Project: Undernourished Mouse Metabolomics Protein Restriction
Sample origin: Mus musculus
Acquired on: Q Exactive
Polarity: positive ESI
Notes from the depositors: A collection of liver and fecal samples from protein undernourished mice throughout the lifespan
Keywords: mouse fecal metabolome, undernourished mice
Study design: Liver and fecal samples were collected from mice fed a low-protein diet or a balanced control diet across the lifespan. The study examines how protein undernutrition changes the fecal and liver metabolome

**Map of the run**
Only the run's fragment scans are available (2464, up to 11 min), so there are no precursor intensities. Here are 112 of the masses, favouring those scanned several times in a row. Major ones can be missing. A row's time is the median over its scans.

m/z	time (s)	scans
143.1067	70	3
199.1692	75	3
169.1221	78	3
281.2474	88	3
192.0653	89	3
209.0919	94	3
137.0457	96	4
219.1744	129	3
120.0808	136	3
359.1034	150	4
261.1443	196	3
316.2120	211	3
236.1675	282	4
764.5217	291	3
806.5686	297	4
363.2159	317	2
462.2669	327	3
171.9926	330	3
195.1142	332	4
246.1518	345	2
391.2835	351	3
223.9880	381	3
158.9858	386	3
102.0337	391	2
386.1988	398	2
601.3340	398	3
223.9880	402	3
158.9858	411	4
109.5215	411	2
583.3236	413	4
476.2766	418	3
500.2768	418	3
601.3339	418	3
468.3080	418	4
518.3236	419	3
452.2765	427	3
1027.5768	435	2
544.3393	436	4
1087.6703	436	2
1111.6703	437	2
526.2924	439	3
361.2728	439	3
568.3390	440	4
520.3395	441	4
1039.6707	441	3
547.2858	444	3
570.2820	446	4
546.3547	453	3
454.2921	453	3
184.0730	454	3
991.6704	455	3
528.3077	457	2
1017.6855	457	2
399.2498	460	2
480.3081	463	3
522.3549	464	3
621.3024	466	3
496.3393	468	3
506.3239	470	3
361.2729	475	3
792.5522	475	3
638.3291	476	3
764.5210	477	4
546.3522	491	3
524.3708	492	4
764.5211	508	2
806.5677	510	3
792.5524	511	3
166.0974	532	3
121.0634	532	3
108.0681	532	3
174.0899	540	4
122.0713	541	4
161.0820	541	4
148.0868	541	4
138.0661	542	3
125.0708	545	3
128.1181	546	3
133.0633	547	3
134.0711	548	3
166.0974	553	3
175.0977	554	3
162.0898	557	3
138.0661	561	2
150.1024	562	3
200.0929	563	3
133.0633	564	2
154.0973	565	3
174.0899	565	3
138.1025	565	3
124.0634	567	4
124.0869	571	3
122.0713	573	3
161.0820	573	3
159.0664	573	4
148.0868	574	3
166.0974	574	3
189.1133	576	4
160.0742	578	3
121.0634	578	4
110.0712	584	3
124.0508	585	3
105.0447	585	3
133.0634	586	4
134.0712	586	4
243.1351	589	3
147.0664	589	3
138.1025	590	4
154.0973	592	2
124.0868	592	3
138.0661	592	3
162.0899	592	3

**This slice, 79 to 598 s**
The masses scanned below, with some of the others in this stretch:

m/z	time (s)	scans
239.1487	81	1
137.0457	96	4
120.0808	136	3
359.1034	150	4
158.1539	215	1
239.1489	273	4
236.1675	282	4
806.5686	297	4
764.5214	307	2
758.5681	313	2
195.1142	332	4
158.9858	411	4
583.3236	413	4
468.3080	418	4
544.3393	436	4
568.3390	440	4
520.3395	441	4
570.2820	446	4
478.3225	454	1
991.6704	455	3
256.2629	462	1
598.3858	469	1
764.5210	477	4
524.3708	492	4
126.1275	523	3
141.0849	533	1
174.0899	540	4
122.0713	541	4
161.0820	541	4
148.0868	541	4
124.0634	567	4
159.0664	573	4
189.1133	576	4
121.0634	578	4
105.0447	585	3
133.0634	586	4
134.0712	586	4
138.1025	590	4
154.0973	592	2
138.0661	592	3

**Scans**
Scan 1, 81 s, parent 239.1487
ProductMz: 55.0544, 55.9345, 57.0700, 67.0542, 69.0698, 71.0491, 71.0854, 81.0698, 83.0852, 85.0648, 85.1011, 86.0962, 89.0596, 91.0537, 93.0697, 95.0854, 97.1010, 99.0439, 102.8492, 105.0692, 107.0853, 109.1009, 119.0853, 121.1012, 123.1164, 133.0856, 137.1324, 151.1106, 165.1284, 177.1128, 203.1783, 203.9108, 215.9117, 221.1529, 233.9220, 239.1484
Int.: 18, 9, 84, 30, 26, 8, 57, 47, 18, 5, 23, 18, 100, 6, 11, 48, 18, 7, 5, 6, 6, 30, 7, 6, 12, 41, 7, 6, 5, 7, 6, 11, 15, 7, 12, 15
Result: Low-mass fragments fit 133.0856 C6H13O3+, 89.0596 C4H9O2+, 86.0962 C5H12N+, 85.1011 C6H13+, 71.0854 C5H11+, 57.0700 C4H9+. Often a marker: 133.0856 (polyethylene glycol unit), 89.0596 (polyethylene glycol unit), 86.0962 (leucine or isoleucine immonium); isomers are possible.

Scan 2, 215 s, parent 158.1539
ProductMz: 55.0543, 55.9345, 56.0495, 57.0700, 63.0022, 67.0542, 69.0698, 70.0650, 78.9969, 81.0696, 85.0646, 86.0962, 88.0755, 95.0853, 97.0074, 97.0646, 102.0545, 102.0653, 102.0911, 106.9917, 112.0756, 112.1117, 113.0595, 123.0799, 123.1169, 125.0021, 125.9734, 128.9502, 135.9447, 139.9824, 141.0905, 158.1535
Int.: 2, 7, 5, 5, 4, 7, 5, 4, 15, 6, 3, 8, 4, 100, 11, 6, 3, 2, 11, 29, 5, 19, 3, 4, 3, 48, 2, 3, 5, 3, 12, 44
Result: Ion C9H20NO+, likely [M+H]+ of C9H19NO; structure open.
Annotated peaks:
158.1535 C9H20NO+ precursor
112.1117 C7H14N+ (C2H6O lost)
102.0911 C5H12NO+ (C4H8 lost)
95.0853 C7H11+
86.0962 C5H12N+ (C4H8O lost)
81.0696 C6H9+
69.0698 C5H9+ (C4H11NO lost)
67.0542 C5H7+
57.0700 C4H9+
56.0495 C3H6N+

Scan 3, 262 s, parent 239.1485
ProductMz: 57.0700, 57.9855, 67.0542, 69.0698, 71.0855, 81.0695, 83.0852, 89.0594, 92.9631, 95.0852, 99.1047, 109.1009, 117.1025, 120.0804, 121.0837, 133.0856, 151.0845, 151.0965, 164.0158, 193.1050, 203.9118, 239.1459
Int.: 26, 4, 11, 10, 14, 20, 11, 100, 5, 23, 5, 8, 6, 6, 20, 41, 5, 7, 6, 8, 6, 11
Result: [M+H]+ of C10H22O6, probably pentaethylene glycol, OCCOCCOCCOCCOCCO. Likely class: Organooxygen compounds.
Annotated peaks:
239.1459 C10H23O6+ precursor
151.0965 C6H15O4+ (*OCCOCCOCCO)
133.0856 C6H13O3+ (*CCOCCOCCO)
109.1009 C8H13+
95.0852 C7H11+
89.0594 C4H9O2+ (*CCOCCO)
83.0852 C6H11+
81.0695 C6H9+
71.0855 C5H11+
69.0698 C5H9+
67.0542 C5H7+
57.0700 C4H9+
Possible structures for C10H22O6 [M+H]+ (probability):
82% pentaethylene glycol, OCCOCCOCCOCCOCCO
18% something else

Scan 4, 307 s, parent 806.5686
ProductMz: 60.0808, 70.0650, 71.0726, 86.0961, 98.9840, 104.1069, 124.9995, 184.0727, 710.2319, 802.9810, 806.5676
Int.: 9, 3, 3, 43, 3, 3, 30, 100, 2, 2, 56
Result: Fragments are those of a phosphatidylcholine. Mass fits PC 38:6, C46H80NO8P, as [M+H]+. Only the total of carbons and double bonds is known.
Annotated peaks:
806.5676 C46H81NO8P+ precursor
184.0727 C5H15NO4P+
124.9995 C2H6O4P+
86.0961 C5H12N+
60.0808 C3H10N+

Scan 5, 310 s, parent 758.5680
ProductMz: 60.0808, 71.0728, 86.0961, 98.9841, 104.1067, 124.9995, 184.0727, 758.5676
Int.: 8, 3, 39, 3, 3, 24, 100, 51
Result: Level 3: PC 34:2 | C42H80NO8P | [M+H]+.
Annotated peaks:
758.5676 C42H81NO8P+ precursor
184.0727 C5H15NO4P+
124.9995 C2H6O4P+
86.0961 C5H12N+
60.0808 C3H10N+

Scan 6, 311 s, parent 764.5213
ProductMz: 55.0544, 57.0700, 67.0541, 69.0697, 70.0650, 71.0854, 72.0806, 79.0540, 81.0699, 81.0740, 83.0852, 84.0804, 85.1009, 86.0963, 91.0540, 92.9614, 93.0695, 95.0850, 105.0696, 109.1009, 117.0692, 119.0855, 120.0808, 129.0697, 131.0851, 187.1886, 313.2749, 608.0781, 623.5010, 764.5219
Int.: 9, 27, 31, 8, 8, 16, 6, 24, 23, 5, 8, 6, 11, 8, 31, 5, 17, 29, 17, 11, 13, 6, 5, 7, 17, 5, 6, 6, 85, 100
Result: Fragments are those of a phosphatidylethanolamine. Mass fits PE 38:6, C43H74NO8P, as [M+H]+.
Annotated peaks:
764.5219 C43H75NO8P+ precursor
623.5010 C41H67O4+
131.0851 C10H11+
129.0697 C10H9+
120.0808 C8H10N+
119.0855 C9H11+
117.0692 C9H9+
109.1009 C8H13+
105.0696 C8H9+
95.0850 C7H11+
93.0695 C7H9+
91.0540 C7H7+
85.1009 C6H13+
84.0804 C5H10N+
83.0852 C6H11+
81.0699 C6H9+
79.0540 C6H7+
72.0806 C4H10N+
71.0854 C5H11+
70.0650 C4H8N+
69.0697 C5H9+
67.0541 C5H7+
57.0700 C4H9+
55.0544 C4H7+

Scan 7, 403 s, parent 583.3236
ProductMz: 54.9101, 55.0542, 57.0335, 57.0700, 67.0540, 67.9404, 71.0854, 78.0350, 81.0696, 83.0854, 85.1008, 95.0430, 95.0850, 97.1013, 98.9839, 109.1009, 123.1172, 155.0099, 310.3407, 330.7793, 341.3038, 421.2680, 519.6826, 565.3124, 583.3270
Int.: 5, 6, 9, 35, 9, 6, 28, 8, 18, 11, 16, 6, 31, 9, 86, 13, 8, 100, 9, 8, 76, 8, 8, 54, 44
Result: Likely the lipid LPI 18:0 (C27H53O12P, [M+H-H2O]+).
Annotated peaks:
583.3270 C27H52O11P+ precursor
565.3124 C27H50O10P+ (H2O lost)
341.3038 C21H41O3+
155.0099 C3H8O5P+
123.1172 C9H15+
109.1009 C8H13+
98.9839 H4O4P+
97.1013 C7H13+
95.0850 C7H11+
85.1008 C6H13+
83.0854 C6H11+
81.0696 C6H9+
71.0854 C5H11+
67.0540 C5H7+
57.0700 C4H9+
57.0335 C3H5O+
55.0542 C4H7+

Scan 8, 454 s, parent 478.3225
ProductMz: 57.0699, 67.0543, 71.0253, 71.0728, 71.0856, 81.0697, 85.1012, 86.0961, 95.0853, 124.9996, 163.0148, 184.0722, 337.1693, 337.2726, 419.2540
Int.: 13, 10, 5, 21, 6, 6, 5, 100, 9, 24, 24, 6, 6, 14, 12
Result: Low-mass fragments fit 95.0853 C7H11+, 86.0961 C5H12N+, 85.1012 C6H13+, 81.0697 C6H9+, 71.0856 C5H11+, 67.0543 C5H7+, 57.0699 C4H9+.

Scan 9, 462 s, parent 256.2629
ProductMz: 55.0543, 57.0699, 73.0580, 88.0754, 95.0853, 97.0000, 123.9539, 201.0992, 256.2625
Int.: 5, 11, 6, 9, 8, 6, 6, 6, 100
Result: Ion C16H34NO+, likely [M+H]+ of C16H33NO; structure open.
Annotated peaks:
256.2625 C16H34NO+ precursor
95.0853 C7H11+
88.0754 C4H10NO+
57.0699 C4H9+
55.0543 C4H7+
Possible structures for C16H33NO [M+H]+ (probability):
6% 2-methyl-N-(10-methylundecyl)propanamide, CC(C)CCCCCCCCCNC(=O)C(C)C
5% Palmitamide, CCCCCCCCCCCCCCCC(N)=O
89% something else

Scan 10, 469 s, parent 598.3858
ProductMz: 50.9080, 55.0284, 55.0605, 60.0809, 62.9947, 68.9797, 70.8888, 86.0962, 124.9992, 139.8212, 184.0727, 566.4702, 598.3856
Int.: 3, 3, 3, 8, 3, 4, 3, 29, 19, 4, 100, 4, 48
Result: Best ion formula, uncertain: C32H57NO7P+.
Annotated peaks:
598.3856 C32H57NO7P+ precursor
184.0727 C5H15NO4P+
124.9992 C2H6O4P+
86.0962 C5H12N+
60.0809 C3H10N+

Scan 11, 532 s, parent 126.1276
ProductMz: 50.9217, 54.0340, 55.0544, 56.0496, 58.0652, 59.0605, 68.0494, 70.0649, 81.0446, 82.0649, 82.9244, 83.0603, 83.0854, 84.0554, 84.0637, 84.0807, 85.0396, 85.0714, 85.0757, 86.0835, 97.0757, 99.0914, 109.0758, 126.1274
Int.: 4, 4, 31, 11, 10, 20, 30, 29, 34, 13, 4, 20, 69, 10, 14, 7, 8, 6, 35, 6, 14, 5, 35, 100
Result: Ion C8H16N+, likely [M+H]+ of C8H15N; structure open.
Annotated peaks:
126.1274 C8H16N+ precursor
84.0807 C5H10N+ (C3H6 lost)
83.0854 C6H11+ (C2H5N lost)
82.0649 C5H8N+ (C3H8 lost)
70.0649 C4H8N+ (C4H8 lost)
68.0494 C4H6N+ (C4H10 lost)
58.0652 C3H8N+ (C5H8 lost)
56.0496 C3H6N+ (C5H10 lost)
55.0544 C4H7+ (C4H9N lost)
54.0340 C3H4N+ (C5H12 lost)

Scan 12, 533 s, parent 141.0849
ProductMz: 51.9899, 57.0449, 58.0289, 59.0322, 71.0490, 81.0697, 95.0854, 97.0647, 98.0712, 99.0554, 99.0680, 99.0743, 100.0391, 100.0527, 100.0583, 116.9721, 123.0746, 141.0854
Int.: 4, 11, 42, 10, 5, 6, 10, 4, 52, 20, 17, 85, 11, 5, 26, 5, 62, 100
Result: Ion formula C6H10N3O+; adduct and structure open. The selected precursor is its M+1 isotope peak.

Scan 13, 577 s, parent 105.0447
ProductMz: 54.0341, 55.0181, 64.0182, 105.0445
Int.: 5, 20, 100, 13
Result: Best ion formula, uncertain: C6H5N2+. This ion alone may not settle the call.
Annotated peaks:
105.0445 C6H5N2+ precursor
64.0182 C4H2N+ (C2H3N lost)

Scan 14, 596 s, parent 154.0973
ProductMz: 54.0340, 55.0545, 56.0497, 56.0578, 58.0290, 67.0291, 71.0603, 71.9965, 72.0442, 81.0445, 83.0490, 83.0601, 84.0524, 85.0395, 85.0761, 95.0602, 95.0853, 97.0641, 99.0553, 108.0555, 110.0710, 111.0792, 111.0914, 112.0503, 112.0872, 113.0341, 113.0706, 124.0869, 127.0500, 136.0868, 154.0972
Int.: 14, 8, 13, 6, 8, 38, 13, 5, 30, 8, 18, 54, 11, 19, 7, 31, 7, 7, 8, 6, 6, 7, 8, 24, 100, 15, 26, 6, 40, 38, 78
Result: Ion C7H12N3O+, likely [M+H]+ of C7H11N3O; structure open.
Annotated peaks:
154.0972 C7H12N3O+ precursor
136.0868 C7H10N3+ (H2O lost)
124.0869 C6H10N3+ (CH2O lost)
113.0706 C5H9N2O+ (C2H3N lost)
112.0872 C5H10N3+ (C2H2O lost)
112.0503 C4H6N3O+ (C3H6 lost)
111.0914 C6H11N2+ (HNCO lost)
110.0710 C5H8N3+ (C2H4O lost)
108.0555 C5H6N3+ (C2H6O lost)
99.0553 C4H7N2O+ (C3H5N lost)
95.0602 C5H7N2+ (C2H5NO lost)
85.0761 C4H9N2+ (C3H3NO lost)
85.0395 C3H5N2O+ (C4H7N lost)
83.0601 C4H7N2+ (C3H5NO lost)
83.0490 C5H7O+ (C2H5N3 lost)
81.0445 C4H5N2+ (C3H7NO lost)
72.0442 C3H6NO+ (C4H6N2 lost)
71.0603 C3H7N2+ (C4H5NO lost)
67.0291 C3H3N2+ (C4H9NO lost)
58.0290 C2H4NO+ (C5H8N2 lost)
56.0497 C3H6N+ (C4H6N2O lost)
55.0545 C4H7+ (C3H5N3O lost)
54.0340 C3H4N+
Possible structures for C7H11N3O [M+H]+ (probability):
41% N-Acetylhistamine, CC(=O)NCCc1c[nH]cn1
59% something else

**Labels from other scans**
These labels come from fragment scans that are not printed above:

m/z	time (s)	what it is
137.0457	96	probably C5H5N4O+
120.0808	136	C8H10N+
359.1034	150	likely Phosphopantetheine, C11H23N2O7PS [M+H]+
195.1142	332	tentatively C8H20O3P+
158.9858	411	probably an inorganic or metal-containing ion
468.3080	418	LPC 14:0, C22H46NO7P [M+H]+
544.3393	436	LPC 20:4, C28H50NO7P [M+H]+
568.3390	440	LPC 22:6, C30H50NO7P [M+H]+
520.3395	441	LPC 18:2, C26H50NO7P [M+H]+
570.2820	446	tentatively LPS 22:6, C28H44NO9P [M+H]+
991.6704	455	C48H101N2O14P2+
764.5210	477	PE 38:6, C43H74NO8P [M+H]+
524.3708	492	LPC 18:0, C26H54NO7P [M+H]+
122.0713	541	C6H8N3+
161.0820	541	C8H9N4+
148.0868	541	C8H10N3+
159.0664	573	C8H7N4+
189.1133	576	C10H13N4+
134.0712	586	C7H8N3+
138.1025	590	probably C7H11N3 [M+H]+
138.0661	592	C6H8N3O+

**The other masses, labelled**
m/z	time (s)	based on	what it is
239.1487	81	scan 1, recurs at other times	no label (perhaps background, or a peak's tail)
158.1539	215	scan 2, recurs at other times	probably C9H19NO [M+H]+ (perhaps background, or a peak's tail)
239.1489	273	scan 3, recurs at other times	likely pentaethylene glycol, C10H22O6 [M+H]+, usually a lab contaminant (perhaps background, or a peak's tail)
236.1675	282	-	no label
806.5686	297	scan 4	PC 38:6, C46H80NO8P [M+H]+
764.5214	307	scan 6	PE 38:6, C43H74NO8P [M+H]+
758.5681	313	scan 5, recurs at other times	PC 34:2, C42H80NO8P [M+H]+ (perhaps background, or a peak's tail)
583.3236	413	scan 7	likely LPI 18:0, C27H53O12P [M+H-H2O]+
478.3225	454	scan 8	no label
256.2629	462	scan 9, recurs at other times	probably C16H33NO [M+H]+ (perhaps background, or a peak's tail)
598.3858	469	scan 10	tentatively C32H57NO7P+
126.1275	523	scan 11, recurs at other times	probably C8H15N [M+H]+ (perhaps background, or a peak's tail)
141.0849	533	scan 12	perhaps an isotope peak of C6H10N3O+
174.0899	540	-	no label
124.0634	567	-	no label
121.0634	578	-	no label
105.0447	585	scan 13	tentatively C6H5N2+
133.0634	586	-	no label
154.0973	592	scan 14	probably C7H11N3O [M+H]+